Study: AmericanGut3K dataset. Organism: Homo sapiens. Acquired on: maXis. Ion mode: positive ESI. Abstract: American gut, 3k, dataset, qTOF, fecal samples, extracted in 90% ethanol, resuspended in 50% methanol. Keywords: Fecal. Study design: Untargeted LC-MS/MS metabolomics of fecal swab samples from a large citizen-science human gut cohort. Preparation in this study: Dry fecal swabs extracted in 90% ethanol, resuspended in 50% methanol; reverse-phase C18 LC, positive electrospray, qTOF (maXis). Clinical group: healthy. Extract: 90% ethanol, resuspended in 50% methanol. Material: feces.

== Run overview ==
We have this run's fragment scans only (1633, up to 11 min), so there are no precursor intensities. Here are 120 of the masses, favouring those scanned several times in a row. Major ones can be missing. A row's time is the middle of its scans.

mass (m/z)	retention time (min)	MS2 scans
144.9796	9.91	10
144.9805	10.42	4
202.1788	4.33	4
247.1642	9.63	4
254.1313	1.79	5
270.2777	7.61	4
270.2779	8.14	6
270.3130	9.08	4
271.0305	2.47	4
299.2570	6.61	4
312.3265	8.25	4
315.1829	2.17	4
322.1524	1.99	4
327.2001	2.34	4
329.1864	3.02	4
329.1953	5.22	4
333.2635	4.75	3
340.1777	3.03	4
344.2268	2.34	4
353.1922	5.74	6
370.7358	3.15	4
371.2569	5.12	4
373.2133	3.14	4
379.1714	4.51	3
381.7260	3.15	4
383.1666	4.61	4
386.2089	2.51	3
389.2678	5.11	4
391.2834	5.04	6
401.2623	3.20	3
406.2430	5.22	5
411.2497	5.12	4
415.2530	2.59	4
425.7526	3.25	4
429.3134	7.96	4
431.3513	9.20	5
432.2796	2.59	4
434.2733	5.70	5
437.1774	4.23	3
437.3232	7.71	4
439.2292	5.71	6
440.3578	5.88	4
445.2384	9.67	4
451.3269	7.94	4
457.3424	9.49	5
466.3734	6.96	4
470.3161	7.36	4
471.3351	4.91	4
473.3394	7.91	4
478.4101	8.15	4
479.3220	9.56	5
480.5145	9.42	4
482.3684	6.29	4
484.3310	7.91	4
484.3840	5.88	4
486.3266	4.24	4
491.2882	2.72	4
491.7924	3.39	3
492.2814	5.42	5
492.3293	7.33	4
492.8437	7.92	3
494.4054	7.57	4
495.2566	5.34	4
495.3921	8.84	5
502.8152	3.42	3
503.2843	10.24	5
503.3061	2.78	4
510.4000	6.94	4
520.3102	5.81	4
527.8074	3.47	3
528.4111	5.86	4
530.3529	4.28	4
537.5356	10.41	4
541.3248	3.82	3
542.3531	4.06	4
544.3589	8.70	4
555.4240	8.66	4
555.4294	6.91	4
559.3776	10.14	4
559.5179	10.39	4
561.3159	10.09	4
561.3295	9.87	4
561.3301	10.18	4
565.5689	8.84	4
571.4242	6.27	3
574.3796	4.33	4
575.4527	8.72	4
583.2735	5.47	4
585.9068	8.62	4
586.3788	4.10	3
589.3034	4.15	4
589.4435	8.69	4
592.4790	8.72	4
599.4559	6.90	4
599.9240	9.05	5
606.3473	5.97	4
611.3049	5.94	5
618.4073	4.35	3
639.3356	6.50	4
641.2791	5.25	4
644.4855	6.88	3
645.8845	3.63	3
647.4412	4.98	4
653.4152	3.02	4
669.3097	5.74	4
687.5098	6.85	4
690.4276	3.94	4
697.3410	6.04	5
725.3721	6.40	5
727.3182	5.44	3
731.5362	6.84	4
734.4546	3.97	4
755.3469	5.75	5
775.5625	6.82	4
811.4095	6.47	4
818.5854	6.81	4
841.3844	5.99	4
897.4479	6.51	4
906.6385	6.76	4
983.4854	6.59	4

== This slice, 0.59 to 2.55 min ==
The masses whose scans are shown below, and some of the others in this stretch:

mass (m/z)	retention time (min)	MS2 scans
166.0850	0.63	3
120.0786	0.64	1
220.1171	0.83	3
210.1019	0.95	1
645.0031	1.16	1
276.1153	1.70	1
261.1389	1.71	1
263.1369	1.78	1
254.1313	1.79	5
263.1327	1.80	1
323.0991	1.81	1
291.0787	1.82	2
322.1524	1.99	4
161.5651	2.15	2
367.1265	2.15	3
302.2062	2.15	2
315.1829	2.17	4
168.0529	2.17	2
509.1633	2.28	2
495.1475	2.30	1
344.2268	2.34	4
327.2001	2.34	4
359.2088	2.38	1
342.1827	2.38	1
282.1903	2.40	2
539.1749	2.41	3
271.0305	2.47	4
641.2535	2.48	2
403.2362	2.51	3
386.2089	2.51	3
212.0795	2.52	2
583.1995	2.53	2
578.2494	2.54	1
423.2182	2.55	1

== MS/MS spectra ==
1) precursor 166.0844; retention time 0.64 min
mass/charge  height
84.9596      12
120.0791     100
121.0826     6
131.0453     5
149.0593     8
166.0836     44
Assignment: Precursor loses CH2O2 to 120.0791. Ranked ion formulas (unconfirmed): C7H13NNaO2+ 0.18.

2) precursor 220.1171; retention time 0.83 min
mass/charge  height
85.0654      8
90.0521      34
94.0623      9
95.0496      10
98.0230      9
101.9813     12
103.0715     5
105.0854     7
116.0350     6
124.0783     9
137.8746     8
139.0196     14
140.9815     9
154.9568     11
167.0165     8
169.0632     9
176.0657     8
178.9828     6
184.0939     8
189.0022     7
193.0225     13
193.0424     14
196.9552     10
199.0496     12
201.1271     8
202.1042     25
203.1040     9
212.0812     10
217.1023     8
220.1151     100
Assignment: Fragments with one fitting formula: 116.0350 C4H6NO3+, 85.0654 C5H9O+.

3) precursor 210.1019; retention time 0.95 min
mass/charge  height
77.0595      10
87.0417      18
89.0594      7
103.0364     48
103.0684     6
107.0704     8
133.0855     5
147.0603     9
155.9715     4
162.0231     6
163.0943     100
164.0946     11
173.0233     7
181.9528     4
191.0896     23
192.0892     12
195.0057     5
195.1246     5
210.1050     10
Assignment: Fragments with one fitting formula: 89.0594 C4H9O2+, 77.0595 C3H9O2+.

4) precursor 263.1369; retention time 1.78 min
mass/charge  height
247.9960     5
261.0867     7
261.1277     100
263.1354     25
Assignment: Ion formula probably C12H20N2NaO3+. This ion alone may not settle the call.

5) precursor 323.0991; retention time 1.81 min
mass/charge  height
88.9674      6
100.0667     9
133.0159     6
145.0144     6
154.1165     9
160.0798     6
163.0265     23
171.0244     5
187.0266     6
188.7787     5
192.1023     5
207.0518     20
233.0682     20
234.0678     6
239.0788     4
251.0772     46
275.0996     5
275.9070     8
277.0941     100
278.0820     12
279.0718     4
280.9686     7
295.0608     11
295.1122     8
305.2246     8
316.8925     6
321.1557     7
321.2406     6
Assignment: Likely formula C11H19N2O7P ([M+H]+, ion C11H20N2O7P+).
Assigned peaks: 163.0265 = C4H8N2O3P+ | 187.0266 = C6H8N2O3P+ | 207.0518 = C6H12N2O4P+ | 233.0682 = C8H14N2O4P+ (C3H6O3 lost) | 239.0788 = C7H16N2O5P+ (C4H4O2 lost) | 251.0772 = C8H16N2O5P+ (C3H4O2 lost) | 277.0941 = C10H18N2O5P+ (CH2O2 lost) | 279.0718 = C9H16N2O6P+ (C2H4O lost)
Ranked candidates for C11H19N2O7P [M+H]+: CC(C)(C)c1onc(OCP(=O)(O)O)c1CC(N)C(=O)O: 44% | CCCCc1onc(OCP(=O)(O)O)c1CC(N)C(=O)O: 4% | not listed: 52%

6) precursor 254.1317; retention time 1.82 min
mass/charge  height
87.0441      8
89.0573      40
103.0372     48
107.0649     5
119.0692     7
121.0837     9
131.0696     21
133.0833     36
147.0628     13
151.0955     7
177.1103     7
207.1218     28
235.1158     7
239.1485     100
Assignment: Fragments with one fitting formula: 119.0692 C5H11O3+.

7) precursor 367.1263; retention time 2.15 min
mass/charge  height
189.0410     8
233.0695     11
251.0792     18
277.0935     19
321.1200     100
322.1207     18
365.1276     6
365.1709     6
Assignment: Ion formula probably C20H19N2O5+. A better scan would help confirm this.

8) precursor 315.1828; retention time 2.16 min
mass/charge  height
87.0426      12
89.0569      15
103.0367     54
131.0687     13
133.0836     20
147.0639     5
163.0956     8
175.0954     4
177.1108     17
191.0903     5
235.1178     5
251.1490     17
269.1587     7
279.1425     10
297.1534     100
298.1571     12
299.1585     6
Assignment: Probably not a sample metabolite as such: magnesium adduct ion, MgC15H31O3S+.

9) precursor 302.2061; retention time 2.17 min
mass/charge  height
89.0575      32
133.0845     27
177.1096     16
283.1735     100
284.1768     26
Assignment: Probably not a sample metabolite as such: magnesium adduct ion, MgC16H31O2Na+.

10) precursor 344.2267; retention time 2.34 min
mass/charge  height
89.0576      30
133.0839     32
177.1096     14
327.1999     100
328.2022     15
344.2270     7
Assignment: [M+NH4]+ of C14H30O8, probably heptaethylene glycol, OCCOCCOCCOCCOCCOCCOCCO. Class: Organooxygen compounds. A better scan would help confirm this.
Assigned peaks: 327.1999 = C14H31O8+ (NH3 lost) | 344.2270 = C14H34NO8+ (precursor)
Ranked candidates for C14H30O8 [M+NH4]+: heptaethylene glycol, OCCOCCOCCOCCOCCOCCOCCO: 89% | not listed: 11%

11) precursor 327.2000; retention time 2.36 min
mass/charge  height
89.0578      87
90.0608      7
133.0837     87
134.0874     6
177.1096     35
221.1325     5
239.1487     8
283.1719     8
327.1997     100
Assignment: Comes out with scan 10, and together they fit one molecule, C14H30O8, as [M+NH4]+ there and [M+H]+ here. That would make the ion C14H31O8+.

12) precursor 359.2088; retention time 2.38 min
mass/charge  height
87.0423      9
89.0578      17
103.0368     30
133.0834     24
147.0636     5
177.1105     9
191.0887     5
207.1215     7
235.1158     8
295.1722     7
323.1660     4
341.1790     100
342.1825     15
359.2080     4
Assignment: Probably not a sample metabolite as such: magnesium adduct ion, MgC17H35O4S+.

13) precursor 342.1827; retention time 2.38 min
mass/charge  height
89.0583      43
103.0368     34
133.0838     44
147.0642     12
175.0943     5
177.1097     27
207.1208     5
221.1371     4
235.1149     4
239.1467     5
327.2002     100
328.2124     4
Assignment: Probably not a sample metabolite as such: magnesium adduct ion, MgC18H28N3S+.

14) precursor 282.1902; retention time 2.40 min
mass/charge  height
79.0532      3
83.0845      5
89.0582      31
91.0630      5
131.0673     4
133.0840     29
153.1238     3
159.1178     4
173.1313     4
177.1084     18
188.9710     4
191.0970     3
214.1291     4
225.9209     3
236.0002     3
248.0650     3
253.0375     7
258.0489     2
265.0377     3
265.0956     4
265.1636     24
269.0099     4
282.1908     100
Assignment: Ion formula probably C12H28NO6+.

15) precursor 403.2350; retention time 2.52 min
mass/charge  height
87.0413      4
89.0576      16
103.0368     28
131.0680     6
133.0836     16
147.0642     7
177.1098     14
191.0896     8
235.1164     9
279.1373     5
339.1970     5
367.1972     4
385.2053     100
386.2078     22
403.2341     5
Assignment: Probably not a sample metabolite as such: magnesium adduct ion, MgC14H36N4O6Na+.

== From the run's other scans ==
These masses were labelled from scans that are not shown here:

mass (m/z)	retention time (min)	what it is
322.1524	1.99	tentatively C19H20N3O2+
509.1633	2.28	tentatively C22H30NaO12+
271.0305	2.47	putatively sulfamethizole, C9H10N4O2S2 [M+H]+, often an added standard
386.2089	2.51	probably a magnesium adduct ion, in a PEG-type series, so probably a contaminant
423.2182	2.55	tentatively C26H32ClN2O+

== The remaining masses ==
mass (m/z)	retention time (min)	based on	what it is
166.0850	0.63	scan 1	unassigned
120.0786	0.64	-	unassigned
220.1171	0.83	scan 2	unassigned
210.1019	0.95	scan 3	unassigned
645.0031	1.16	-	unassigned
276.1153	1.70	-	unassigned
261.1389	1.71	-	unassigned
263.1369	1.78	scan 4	tentatively C12H20N2NaO3+
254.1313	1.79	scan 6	unassigned
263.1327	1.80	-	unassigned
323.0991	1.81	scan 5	probably C11H19N2O7P [M+H]+
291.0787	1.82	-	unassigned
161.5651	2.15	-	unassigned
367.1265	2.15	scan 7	tentatively C20H19N2O5+
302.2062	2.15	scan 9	probably a magnesium adduct ion
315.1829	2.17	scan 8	probably a magnesium adduct ion, in a PEG-type series, so probably a contaminant
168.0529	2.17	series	probably an ethoxylated polymer, in a series 44.026 Da apart in neutral mass
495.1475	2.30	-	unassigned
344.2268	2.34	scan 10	likely heptaethylene glycol, C14H30O8 [M+NH4]+, usually a lab contaminant
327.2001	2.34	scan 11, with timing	probably [M+H]+ of the molecule that gives 344.2268 (likely heptaethylene glycol), usually a lab contaminant
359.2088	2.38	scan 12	probably a magnesium adduct ion, in a PEG-type series, so probably a contaminant
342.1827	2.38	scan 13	probably a magnesium adduct ion, in a PEG-type series, so probably a contaminant
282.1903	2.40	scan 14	tentatively C12H28NO6+
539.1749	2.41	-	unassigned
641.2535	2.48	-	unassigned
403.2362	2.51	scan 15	probably a magnesium adduct ion, in a PEG-type series, so probably a contaminant
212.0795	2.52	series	probably an ethoxylated polymer, in a series 44.026 Da apart in neutral mass
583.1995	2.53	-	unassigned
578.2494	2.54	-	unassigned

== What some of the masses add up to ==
- At 2.34 min, 2 masses probably come from one molecule, likely heptaethylene glycol (C14H30O8), usually a lab contaminant: 344.2268 [M+NH4]+ and 327.2001 [M+H]+.